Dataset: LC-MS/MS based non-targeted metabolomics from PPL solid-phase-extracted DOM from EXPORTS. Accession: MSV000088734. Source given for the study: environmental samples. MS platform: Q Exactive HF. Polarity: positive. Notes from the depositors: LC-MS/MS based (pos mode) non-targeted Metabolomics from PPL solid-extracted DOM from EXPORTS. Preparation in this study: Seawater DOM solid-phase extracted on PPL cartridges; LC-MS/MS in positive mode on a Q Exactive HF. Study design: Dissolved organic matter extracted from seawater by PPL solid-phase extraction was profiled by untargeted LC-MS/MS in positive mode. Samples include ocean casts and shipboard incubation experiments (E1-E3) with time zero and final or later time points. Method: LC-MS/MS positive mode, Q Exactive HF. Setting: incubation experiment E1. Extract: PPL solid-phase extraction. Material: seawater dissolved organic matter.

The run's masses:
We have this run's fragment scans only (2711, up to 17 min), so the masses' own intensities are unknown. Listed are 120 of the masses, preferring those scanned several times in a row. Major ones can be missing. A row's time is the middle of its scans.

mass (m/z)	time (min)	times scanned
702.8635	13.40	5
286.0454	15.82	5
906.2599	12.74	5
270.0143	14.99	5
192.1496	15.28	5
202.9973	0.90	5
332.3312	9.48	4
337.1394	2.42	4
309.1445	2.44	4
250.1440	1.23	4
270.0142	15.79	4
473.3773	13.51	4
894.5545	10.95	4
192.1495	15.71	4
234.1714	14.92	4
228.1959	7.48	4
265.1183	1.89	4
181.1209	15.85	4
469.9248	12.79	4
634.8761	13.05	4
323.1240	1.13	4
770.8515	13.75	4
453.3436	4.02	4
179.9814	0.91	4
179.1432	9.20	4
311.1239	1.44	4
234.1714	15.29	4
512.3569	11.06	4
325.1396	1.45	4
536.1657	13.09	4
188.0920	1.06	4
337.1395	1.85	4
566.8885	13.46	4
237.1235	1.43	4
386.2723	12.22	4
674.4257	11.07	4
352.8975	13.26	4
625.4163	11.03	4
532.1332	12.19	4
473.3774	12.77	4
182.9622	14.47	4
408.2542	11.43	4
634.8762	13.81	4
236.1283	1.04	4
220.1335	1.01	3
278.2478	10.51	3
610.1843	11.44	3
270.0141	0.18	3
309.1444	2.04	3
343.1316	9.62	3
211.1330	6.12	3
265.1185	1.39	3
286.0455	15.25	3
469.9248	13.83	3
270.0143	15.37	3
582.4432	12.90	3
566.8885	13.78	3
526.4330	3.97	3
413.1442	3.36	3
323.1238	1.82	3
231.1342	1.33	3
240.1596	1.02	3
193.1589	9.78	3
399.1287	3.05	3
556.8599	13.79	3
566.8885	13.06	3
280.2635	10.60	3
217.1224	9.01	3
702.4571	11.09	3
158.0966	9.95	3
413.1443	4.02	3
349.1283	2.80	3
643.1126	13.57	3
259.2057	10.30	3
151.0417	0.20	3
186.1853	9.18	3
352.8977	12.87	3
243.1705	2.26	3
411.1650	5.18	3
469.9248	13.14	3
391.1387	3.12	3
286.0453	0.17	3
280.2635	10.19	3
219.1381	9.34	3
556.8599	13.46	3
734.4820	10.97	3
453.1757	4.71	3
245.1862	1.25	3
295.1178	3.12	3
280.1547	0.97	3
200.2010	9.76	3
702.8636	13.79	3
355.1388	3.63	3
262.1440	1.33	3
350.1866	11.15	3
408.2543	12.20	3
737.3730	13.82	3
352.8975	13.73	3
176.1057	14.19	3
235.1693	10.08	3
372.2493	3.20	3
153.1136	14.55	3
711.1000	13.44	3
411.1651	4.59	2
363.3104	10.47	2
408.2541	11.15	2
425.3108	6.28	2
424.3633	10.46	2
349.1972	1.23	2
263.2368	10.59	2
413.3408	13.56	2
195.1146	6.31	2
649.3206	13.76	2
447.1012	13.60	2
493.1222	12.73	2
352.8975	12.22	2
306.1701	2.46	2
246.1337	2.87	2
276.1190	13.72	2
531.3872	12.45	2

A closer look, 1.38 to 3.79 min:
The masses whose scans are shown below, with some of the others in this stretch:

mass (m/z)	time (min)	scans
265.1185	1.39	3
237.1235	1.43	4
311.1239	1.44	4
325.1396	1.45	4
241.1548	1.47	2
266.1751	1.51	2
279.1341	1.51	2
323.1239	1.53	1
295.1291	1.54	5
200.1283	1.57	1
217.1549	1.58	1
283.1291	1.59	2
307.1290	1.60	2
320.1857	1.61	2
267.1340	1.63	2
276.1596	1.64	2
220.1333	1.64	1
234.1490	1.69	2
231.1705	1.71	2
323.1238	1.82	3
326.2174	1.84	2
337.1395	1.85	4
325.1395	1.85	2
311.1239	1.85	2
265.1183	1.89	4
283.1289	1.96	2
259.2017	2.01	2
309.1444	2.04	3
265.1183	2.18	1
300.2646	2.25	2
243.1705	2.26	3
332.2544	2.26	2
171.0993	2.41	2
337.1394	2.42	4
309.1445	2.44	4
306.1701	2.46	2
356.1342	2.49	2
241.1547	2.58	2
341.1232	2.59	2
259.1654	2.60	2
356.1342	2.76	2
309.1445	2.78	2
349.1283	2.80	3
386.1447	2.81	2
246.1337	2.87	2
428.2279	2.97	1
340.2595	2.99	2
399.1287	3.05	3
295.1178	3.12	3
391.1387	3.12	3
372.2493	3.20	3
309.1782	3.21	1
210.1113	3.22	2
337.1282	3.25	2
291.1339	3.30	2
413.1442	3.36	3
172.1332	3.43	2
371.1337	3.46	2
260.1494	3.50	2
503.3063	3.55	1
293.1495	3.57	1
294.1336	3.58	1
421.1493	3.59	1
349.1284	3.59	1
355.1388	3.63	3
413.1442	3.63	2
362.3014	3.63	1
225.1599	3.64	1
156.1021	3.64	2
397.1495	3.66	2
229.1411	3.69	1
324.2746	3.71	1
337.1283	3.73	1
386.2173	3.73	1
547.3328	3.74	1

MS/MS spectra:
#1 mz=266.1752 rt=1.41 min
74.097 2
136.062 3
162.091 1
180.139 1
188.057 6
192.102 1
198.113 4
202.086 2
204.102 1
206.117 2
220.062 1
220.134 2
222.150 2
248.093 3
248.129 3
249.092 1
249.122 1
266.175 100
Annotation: Ion formula C15H24NO3+; adduct and structure open. A better scan would help confirm this.

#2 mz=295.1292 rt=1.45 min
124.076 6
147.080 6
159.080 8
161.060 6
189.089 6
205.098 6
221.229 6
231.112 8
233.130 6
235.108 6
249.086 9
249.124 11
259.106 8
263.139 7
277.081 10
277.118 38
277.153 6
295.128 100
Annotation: Ion formula C14H19N2O5+; adduct and structure open.
Peak formulas, by exact mass:
  124.076 = C7H10NO+ (loss of C7H9NO4)
  147.080 = C10H11O+ (loss of C4H8N2O4)
  159.080 = C11H11O+ (loss of C3H8N2O4)
  161.060 = C10H9O2+ (loss of C4H10N2O3)
  205.098 = C11H13N2O2+ (loss of C3H6O3)
  233.130 = C13H17N2O2+ (loss of CH2O3)
  235.108 = C12H15N2O3+ (loss of C2H4O2)
  249.124 = C13H17N2O3+ (loss of CH2O2)
  295.128 = precursor

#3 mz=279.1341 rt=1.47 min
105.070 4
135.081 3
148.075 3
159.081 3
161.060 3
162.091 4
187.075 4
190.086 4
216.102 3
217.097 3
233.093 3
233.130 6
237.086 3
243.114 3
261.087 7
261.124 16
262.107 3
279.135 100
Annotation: Likely formula C14H18N2O4 ([M+H]+, ion C14H19N2O4+).
Peak formulas, by exact mass:
  105.070 = C8H9+ (loss of C6H10N2O4)
  135.081 = C9H11O+ (loss of C5H8N2O3)
  159.081 = C11H11O+ (loss of C3H8N2O3)
  161.060 = C10H9O2+ (loss of C4H10N2O2)
  162.091 = C10H12NO+ (loss of C4H7NO3)
  187.075 = C12H11O2+ (loss of C2H8N2O2)
  190.086 = C11H12NO2+ (loss of C3H7NO2)
  216.102 = C13H14NO2+ (loss of CH5NO2)
  217.097 = C12H13N2O2+ (loss of C2H6O2)
  233.093 = C12H13N2O3+ (loss of C2H6O)
  233.130 = C13H17N2O2+ (loss of CH2O2)
  243.114 = C14H15N2O2+ (loss of 2 H2O)
  261.124 = C14H17N2O3+ (loss of H2O)
  279.135 = precursor
Ranked candidates for C14H18N2O4 [M+H]+:
  C=CCC1(C(C)C#CC(C)O)C(=O)NC(=O)N(C)C1=O 0.14
  not listed 0.86

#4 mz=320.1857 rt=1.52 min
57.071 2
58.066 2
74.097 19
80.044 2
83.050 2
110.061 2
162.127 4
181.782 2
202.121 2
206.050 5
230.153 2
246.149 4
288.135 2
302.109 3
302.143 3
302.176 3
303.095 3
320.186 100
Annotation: Best ion formula, uncertain: C18H26NO4+.
Peak formulas, by exact mass:
  57.071 = C4H9+
  58.066 = C3H8N+
  74.097 = C4H12N+
  83.050 = C5H7O+
  110.061 = C6H8NO+
  246.149 = C15H20NO2+ (loss of C3H6O2)
  302.176 = C18H24NO3+ (loss of H2O)
  320.186 = precursor

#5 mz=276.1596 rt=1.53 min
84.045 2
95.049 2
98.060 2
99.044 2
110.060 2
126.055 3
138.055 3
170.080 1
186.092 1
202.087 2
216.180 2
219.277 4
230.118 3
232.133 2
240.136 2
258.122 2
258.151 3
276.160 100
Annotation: Best ion formula, uncertain: C16H22NO3+.
Peak formulas, by exact mass:
  84.045 = C4H6NO+ (loss of C12H16O2)
  95.049 = C6H7O+ (loss of C10H15NO2)
  98.060 = C5H8NO+ (loss of C11H14O2)
  99.044 = C5H7O2+ (loss of C11H15NO)
  110.060 = C6H8NO+ (loss of C10H14O2)
  126.055 = C6H8NO2+ (loss of C10H14O)
  138.055 = C7H8NO2+ (loss of C9H14O)
  186.092 = C12H12NO+ (loss of C4H10O2)
  202.087 = C12H12NO2+ (loss of C4H10O)
  230.118 = C14H16NO2+ (loss of C2H6O)
  276.160 = precursor
Ranked candidates for C16H21NO3 [M+H]+:
  C=CCN1C(=O)C2C3CC(C2C1=O)C1(CCCC)OC31 0.05
  C=CCN1C(=O)C2C3CC(C2C1=O)C1(C(C)(C)C)OC31 0.05
  CC(C)=C1C(=O)Nc2cc(CC(O)C(C)(C)O)ccc21 0.04
  not listed 0.86

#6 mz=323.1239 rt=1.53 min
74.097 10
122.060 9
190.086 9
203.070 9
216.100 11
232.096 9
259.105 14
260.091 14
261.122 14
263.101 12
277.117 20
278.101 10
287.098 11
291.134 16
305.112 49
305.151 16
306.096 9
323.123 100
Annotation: Low-mass fragments fit 122.060 C7H8NO+, 74.097 C4H12N+. No confident formula. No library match.

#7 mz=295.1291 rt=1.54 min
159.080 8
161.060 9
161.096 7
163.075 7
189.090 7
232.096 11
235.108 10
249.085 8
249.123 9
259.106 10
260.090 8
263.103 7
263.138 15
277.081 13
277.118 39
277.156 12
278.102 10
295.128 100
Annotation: Best ion formula, uncertain: C14H19N2O5+.

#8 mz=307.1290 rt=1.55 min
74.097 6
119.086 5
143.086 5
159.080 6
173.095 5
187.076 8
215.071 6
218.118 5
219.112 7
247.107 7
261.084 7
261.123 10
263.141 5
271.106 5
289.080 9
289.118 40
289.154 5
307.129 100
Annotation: Likely formula C15H18N2O5 ([M+H]+, ion C15H19N2O5+).
Peak formulas, by exact mass:
  74.097 = C4H12N+
  119.086 = C9H11+ (loss of C6H8N2O5)
  143.086 = C11H11+ (loss of C4H8N2O5)
  159.080 = C11H11O+ (loss of C4H8N2O4)
  187.076 = C12H11O2+ (loss of C3H8N2O3)
  215.071 = C13H11O3+ (loss of C2H8N2O2)
  218.118 = C13H16NO2+ (loss of C2H3NO3)
  263.141 = C14H19N2O3+ (loss of CO2)
  289.118 = C15H17N2O4+ (loss of H2O)
  307.129 = precursor

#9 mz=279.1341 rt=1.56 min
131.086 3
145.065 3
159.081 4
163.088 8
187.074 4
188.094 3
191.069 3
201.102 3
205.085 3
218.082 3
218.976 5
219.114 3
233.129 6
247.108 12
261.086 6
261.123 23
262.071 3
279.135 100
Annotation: Best ion formula, uncertain: C14H19N2O4+.
Peak formulas, by exact mass:
  131.086 = C10H11+ (loss of C4H8N2O4)
  145.065 = C10H9O+ (loss of C4H10N2O3)
  159.081 = C11H11O+ (loss of C3H8N2O3)
  163.088 = C9H11N2O+ (loss of C5H8O3)
  201.102 = C12H13N2O+ (loss of C2H6O3)
  218.082 = C12H12NO3+ (loss of C2H7NO)
  219.114 = C12H15N2O2+ (loss of C2H4O2)
  233.129 = C13H17N2O2+ (loss of CH2O2)
  247.108 = C13H15N2O3+ (loss of CH4O)
  261.123 = C14H17N2O3+ (loss of H2O)
  279.135 = precursor

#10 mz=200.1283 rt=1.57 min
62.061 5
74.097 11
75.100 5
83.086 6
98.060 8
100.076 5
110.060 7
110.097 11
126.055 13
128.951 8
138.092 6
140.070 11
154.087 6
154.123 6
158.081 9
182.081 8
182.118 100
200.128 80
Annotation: Ion formula C10H18NO3+; adduct and structure open.
Peak formulas, by exact mass:
  62.061 = C2H8NO+ (loss of C8H10O2)
  74.097 = C4H12N+ (loss of C6H6O3)
  83.086 = C6H11+ (loss of C4H7NO3)
  98.060 = C5H8NO+ (loss of C5H10O2)
  100.076 = C5H10NO+ (loss of C5H8O2)
  110.060 = C6H8NO+ (loss of C4H10O2)
  110.097 = C7H12N+ (loss of C3H6O3)
  126.055 = C6H8NO2+ (loss of C4H10O)
  138.092 = C8H12NO+ (loss of C2H6O2)
  140.070 = C7H10NO2+ (loss of C3H8O)
  154.087 = C8H12NO2+ (loss of C2H6O)
  154.123 = C9H16NO+ (loss of CH2O2)
  158.081 = C7H12NO3+ (loss of C3H6)
  182.118 = C10H16NO2+ (loss of H2O)
  200.128 = precursor

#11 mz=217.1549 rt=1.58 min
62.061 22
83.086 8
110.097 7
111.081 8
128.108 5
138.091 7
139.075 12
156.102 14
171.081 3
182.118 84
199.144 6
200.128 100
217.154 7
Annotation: Likely formula C10H20N2O3 ([M+H]+, ion C10H21N2O3+).
Peak formulas, by exact mass:
  62.061 = C2H8NO+ (loss of C8H13NO2)
  83.086 = C6H11+ (loss of C4H10N2O3)
  110.097 = C7H12N+ (loss of C3H9NO3)
  111.081 = C7H11O+ (loss of C3H10N2O2)
  128.108 = C7H14NO+ (loss of C3H7NO2)
  138.091 = C8H12NO+
  139.075 = C8H11O2+
  156.102 = C8H14NO2+ (loss of C2H7NO)
  182.118 = C10H16NO2+ (loss of H2O + NH3)
  200.128 = C10H18NO3+ (loss of NH3)
  217.154 = precursor
Ranked candidates for C10H20N2O3 [M+H]+:
  N'-(2-hydroxyethyl)octanediamide, NC(=O)CCCCCCC(=O)NCCO 0.10
  not listed 0.90

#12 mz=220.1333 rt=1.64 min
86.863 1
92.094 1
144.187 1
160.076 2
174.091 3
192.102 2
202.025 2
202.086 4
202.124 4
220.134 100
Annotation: Ion formula C13H18NO2+; adduct and structure open.
Peak formulas, by exact mass:
  160.076 = C10H10NO+ (loss of C3H8O)
  174.091 = C11H12NO+ (loss of C2H6O)
  192.102 = C11H14NO2+ (loss of C2H4)
  202.124 = C13H16NO+ (loss of H2O)
  220.134 = precursor
Ranked candidates for C13H17NO2 [M+H]+:
  2-(2-ethoxy-3-methylindol-3-yl)ethanol, CCOC1=Nc2ccccc2C1(C)CCO 0.11
  not listed 0.89

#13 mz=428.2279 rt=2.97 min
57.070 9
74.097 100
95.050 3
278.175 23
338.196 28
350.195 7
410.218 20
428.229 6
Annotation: Best ion formula, uncertain: C21H34NO8+.
Peak formulas, by exact mass:
  57.070 = C4H9+
  74.097 = C4H12N+
  278.175 = C16H24NO3+ (loss of C5H10O5)
  410.218 = C21H32NO7+ (loss of H2O)
  428.229 = precursor

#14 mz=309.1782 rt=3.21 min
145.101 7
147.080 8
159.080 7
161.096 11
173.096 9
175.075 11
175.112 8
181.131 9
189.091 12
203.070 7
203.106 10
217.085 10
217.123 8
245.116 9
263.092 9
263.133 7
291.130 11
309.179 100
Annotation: Likely formula C14H26N2O4 ([M+Na]+, ion C14H26N2NaO4+). This ion alone may not settle the call.
Peak formulas, by exact mass:
  145.101 = C11H13+
  147.080 = C10H11O+
  159.080 = C11H11O+
  161.096 = C11H13O+
  173.096 = C12H13O+
  175.075 = C11H11O2+
  175.112 = C12H15O+
  181.131 = C8H18N2NaO+ (loss of C6H8O3)
  189.091 = C12H13O2+
  217.123 = C14H17O2+
  309.179 = precursor

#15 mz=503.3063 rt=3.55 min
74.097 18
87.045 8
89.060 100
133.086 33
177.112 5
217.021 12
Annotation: [M+H]+ of C22H46O12, probably undecaethylene glycol, OCCOCCOCCOCCOCCOCCOCCOCCOCCOCCOCCO.
Peak formulas, by exact mass:
  87.045 = C4H7O2+
  89.060 = C4H9O2+ (piece *CCOCCO)
  133.086 = C6H13O3+ (piece *CCOCCOCCO)
  177.112 = C8H17O4+ (piece *CCOCCOCCOCCO)
Ranked candidates for C22H46O12 [M+H]+:
  undecaethylene glycol, OCCOCCOCCOCCOCCOCCOCCOCCOCCOCCOCCO 0.84
  not listed 0.16

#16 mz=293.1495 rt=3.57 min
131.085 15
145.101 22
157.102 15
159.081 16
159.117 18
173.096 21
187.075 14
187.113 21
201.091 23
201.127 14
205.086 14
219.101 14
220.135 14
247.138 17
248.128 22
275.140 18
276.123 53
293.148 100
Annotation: Neutral losses: NH3 to 276.123, H2O to 275.140, CH3NO to 248.128. Low-mass fragments fit 159.117 C12H15+, 157.102 C12H13+, 145.101 C11H13+. No confident formula. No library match.

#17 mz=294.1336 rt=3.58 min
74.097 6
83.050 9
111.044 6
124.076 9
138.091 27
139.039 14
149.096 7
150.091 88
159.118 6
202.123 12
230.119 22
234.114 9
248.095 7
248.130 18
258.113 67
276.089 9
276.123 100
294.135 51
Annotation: Likely formula C15H19NO5 ([M+H]+, ion C15H20NO5+).
Peak formulas, by exact mass:
  74.097 = C4H12N+
  83.050 = C5H7O+
  111.044 = C6H7O2+ (loss of C9H13NO3)
  124.076 = C7H10NO+ (loss of C8H10O4)
  138.091 = C8H12NO+ (loss of C7H8O4)
  139.039 = C7H7O3+ (loss of C8H13NO2)
  149.096 = C10H13O+ (loss of C5H7NO4)
  150.091 = C9H12NO+ (loss of C6H8O4)
  159.118 = C12H15+ (loss of C3H5NO5)
  202.123 = C13H16NO+ (loss of C2H4O4)
  230.119 = C14H16NO2+ (loss of CH2O2 + H2O)
  234.114 = C13H16NO3+ (loss of C2H4O2)
  248.130 = C14H18NO3+ (loss of CH2O2)
  258.113 = C15H16NO3+ (loss of 2 H2O)
  276.123 = C15H18NO4+ (loss of H2O)
  294.135 = precursor

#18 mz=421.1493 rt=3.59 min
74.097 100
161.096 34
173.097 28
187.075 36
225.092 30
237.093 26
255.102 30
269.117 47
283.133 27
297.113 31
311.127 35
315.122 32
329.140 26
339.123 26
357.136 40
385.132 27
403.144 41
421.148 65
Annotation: Ion formula C21H25O9+; adduct and structure open.
Peak formulas, by exact mass:
  161.096 = C11H13O+
  173.097 = C12H13O+
  187.075 = C12H11O2+
  225.092 = C15H13O2+ (loss of C6H12O7)
  237.093 = C16H13O2+ (loss of C5H12O7)
  255.102 = C16H15O3+ (loss of C5H10O6)
  269.117 = C17H17O3+ (loss of C4H8O6)
  283.133 = C18H19O3+ (loss of C3H6O6)
  297.113 = C18H17O4+ (loss of C3H8O5)
  329.140 = C19H21O5+ (loss of C2H4O4)
  339.123 = C20H19O5+
  421.148 = precursor

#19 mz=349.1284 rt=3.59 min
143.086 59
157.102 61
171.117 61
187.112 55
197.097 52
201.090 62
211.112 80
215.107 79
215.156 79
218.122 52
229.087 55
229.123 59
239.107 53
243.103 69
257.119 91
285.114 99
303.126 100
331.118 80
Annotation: Likely formula C18H20O7 ([M+H]+, ion C18H21O7+).
Peak formulas, by exact mass:
  143.086 = C11H11+
  157.102 = C12H13+ (loss of C6H8O7)
  171.117 = C13H15+ (loss of C5H6O7)
  187.112 = C13H15O+ (loss of C5H6O6)
  197.097 = C14H13O+ (loss of C4H8O6)
  211.112 = C15H15O+ (loss of C3H6O6)
  215.107 = C14H15O2+ (loss of C4H6O5)
  229.087 = C14H13O3+ (loss of C4H8O4)
  229.123 = C15H17O2+ (loss of C3H4O5)
  239.107 = C16H15O2+ (loss of C2H6O5)
  243.103 = C15H15O3+ (loss of C3H6O4)
  257.119 = C16H17O3+ (loss of C2H4O4)
  285.114 = C17H17O4+ (loss of CH2O2 + H2O)
  331.118 = C18H19O6+ (loss of H2O)

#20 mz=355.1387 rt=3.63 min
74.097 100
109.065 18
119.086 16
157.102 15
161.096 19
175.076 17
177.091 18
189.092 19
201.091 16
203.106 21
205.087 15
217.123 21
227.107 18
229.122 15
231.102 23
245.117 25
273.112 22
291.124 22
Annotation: Likely formula C17H22O8 ([M+H]+, ion C17H23O8+).
Peak formulas, by exact mass:
  109.065 = C7H9O+
  119.086 = C9H11+
  157.102 = C12H13+ (loss of C5H10O8)
  161.096 = C11H13O+ (loss of C6H10O7)
  175.076 = C11H11O2+ (loss of C6H12O6)
  177.091 = C11H13O2+ (loss of C6H10O6)
  189.092 = C12H13O2+ (loss of C5H10O6)
  201.091 = C13H13O2+ (loss of C4H10O6)
  203.106 = C13H15O2+ (loss of C4H8O6)
  205.087 = C12H13O3+ (loss of C5H10O5)
  217.123 = C14H17O2+ (loss of C3H6O6)
  227.107 = C15H15O2+
  229.122 = C15H17O2+ (loss of C2H6O6)
  231.102 = C14H15O3+ (loss of C3H8O5)
  245.117 = C15H17O3+ (loss of C2H6O5)
  273.112 = C16H17O4+
  291.124 = C16H19O5+ (loss of CH2O2 + H2O)

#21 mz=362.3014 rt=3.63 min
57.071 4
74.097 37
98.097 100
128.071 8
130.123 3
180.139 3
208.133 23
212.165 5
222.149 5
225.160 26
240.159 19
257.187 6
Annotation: Low-mass fragments fit 128.071 C6H10NO2+, 98.097 C6H12N+, 74.097 C4H12N+. Formula candidates: C18H40N3O4+, score 0.36. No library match.

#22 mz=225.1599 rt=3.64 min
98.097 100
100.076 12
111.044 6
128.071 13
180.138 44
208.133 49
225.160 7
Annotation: Tentatively N',N'-bis(prop-2-enyl)hexanediamide, C=CCN(CC=C)C(=O)CCCCC(N)=O (C12H20N2O2, [M+H]+).
Peak formulas, by exact mass:
  98.097 = C6H12N+ (loss of C6H9NO2)
  100.076 = C5H10NO+ (loss of C7H11NO)
  111.044 = C6H7O2+ (loss of C6H14N2)
  128.071 = C6H10NO2+ (loss of C6H11N)
  180.138 = C11H18NO+ (loss of CH3NO)
  208.133 = C12H18NO2+ (loss of NH3)
  225.160 = precursor
Ranked candidates for C12H20N2O2 [M+H]+:
  N',N'-bis(prop-2-enyl)hexanediamide, C=CCN(CC=C)C(=O)CCCCC(N)=O 0.59
  6-(7-azabicyclo[4.1.0]heptan-7-yl)-6-oxohexanamide, NC(=O)CCCCC(=O)N1C2CCCCC21 0.04
  not listed 0.37

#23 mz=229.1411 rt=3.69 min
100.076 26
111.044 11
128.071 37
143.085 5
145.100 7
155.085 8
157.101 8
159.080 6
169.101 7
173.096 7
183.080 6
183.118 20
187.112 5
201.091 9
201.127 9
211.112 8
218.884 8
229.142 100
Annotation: No confident formula. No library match.

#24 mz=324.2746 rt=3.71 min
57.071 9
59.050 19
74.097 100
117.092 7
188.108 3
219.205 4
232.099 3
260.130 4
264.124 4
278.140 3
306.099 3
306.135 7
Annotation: Best ion formula, uncertain: C16H38NO5+.
Peak formulas, by exact mass:
  57.071 = C4H9+
  59.050 = C3H7O+
  117.092 = C6H13O2+

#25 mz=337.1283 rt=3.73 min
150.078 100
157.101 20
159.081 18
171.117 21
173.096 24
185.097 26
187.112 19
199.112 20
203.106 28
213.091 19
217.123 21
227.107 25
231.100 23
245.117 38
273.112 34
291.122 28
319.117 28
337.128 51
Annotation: Likely formula C17H20O7 ([M+H]+, ion C17H21O7+). A better scan would help confirm this.
Peak formulas, by exact mass:
  157.101 = C12H13+ (loss of C5H8O7)
  159.081 = C11H11O+ (loss of C6H10O6)
  171.117 = C13H15+ (loss of C4H6O7)
  173.096 = C12H13O+ (loss of C5H8O6)
  185.097 = C13H13O+ (loss of C4H8O6)
  187.112 = C13H15O+ (loss of C4H6O6)
  199.112 = C14H15O+ (loss of C3H6O6)
  213.091 = C14H13O2+ (loss of C3H8O5)
  217.123 = C14H17O2+ (loss of C3H4O5)
  227.107 = C15H15O2+ (loss of C2H6O5)
  245.117 = C15H17O3+ (loss of C2H4O4)
  337.128 = precursor

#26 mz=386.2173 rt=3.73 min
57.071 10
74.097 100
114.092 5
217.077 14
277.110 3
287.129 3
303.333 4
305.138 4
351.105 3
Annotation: Best ion formula, uncertain: C19H32NO7+. A better scan would help confirm this.
Peak formulas, by exact mass:
  57.071 = C4H9+

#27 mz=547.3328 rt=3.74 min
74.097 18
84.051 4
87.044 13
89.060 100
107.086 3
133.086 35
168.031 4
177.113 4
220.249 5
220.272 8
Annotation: [M+H]+ of C24H50O13, probably dodecaethylene glycol, OCCOCCOCCOCCOCCOCCOCCOCCOCCOCCOCCOCCO.
Peak formulas, by exact mass:
  87.044 = C4H7O2+
  89.060 = C4H9O2+ (piece *CCOCCO)
  133.086 = C6H13O3+ (piece *CCOCCOCCO)
Ranked candidates for C24H50O13 [M+H]+:
  dodecaethylene glycol, OCCOCCOCCOCCOCCOCCOCCOCCOCCOCCOCCOCCO 0.82
  not listed 0.18

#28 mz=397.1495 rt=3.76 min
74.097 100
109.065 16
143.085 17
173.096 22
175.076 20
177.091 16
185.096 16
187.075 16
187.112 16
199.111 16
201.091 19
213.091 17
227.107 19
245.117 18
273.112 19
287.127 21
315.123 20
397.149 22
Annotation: Likely formula C19H24O9 ([M+H]+, ion C19H25O9+).
Peak formulas, by exact mass:
  109.065 = C7H9O+
  143.085 = C11H11+
  173.096 = C12H13O+
  175.076 = C11H11O2+
  185.096 = C13H13O+
  187.112 = C13H15O+
  199.111 = C14H15O+ (loss of C5H10O8)
  213.091 = C14H13O2+ (loss of C5H12O7)
  227.107 = C15H15O2+ (loss of C4H10O7)
  245.117 = C15H17O3+ (loss of C4H8O6)
  315.123 = C18H19O5+
  397.149 = precursor

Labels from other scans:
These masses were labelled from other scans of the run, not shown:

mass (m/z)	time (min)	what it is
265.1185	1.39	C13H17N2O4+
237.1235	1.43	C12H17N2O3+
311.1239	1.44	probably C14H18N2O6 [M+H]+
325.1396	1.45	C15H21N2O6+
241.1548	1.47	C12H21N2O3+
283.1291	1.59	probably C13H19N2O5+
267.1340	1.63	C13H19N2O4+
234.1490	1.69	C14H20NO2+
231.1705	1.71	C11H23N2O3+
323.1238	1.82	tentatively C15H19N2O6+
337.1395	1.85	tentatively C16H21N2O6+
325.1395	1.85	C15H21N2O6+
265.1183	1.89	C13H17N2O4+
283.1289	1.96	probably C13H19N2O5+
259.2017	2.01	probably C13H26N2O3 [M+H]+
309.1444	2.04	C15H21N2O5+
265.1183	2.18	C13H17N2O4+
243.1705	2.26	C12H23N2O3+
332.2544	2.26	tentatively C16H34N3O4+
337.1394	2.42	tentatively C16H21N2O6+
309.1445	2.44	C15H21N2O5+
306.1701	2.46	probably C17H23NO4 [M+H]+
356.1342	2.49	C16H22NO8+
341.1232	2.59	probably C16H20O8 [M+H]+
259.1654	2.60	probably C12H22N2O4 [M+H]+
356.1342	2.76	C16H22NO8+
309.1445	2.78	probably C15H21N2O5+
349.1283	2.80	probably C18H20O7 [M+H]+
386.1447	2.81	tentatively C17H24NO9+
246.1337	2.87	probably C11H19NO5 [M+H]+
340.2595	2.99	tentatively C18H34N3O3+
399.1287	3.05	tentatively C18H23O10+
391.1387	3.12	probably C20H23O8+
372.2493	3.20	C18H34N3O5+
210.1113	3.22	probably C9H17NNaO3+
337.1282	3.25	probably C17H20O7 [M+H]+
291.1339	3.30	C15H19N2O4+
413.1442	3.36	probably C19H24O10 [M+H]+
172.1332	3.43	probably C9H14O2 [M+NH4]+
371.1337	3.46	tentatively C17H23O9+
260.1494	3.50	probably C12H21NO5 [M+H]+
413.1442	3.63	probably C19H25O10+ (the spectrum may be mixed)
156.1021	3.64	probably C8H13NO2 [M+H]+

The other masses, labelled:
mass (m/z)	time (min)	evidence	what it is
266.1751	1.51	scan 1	probably C15H24NO3+
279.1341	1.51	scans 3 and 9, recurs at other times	probably C14H18N2O4 [M+H]+ (perhaps background, or a peak's tail)
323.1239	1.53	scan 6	unknown
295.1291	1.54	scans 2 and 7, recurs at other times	C14H19N2O5+ (perhaps background, or a peak's tail)
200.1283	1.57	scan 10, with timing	probably [M+H-NH3]+ of the molecule that gives 217.1549 (C10H20N2O3)
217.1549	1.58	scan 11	probably C10H20N2O3 [M+H]+
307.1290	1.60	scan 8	probably C15H18N2O5 [M+H]+
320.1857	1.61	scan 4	tentatively C18H26NO4+
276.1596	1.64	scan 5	tentatively C16H22NO3+
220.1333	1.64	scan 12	C13H18NO2+
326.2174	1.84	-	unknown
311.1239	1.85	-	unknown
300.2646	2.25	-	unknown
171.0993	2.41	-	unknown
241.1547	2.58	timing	probably [M+H-H2O]+ of the molecule that gives 259.1654 (C12H22N2O4)
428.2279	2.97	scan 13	tentatively C21H34NO8+
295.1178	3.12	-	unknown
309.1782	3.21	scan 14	probably C14H26N2O4 [M+Na]+
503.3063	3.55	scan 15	likely undecaethylene glycol, C22H46O12 [M+H]+, usually a lab contaminant
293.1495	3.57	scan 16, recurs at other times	unknown (perhaps background, or a peak's tail)
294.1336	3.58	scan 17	probably C15H19NO5 [M+H]+
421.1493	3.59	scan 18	C21H25O9+
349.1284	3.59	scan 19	probably C18H20O7 [M+H]+
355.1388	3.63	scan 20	probably C17H22O8 [M+H]+
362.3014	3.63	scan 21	unknown
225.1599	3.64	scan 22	tentatively N',N'-bis(prop-2-enyl)hexanediamide, C12H20N2O2 [M+H]+
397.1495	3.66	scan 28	probably C19H24O9 [M+H]+
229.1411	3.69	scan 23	unknown
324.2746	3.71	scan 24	tentatively C16H38NO5+
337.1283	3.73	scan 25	probably C17H20O7 [M+H]+
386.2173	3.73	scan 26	tentatively C19H32NO7+
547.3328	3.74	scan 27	likely dodecaethylene glycol, C24H50O13 [M+H]+, usually a lab contaminant

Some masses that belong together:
- At 1.58 min, 2 masses probably come from one molecule, C10H20N2O3: 217.1549 [M+H]+ and 200.1283 [M+H-NH3]+.
- At 2.60 min, 2 masses probably come from one molecule, C12H22N2O4: 259.1654 [M+H]+ and 241.1547 [M+H-H2O]+.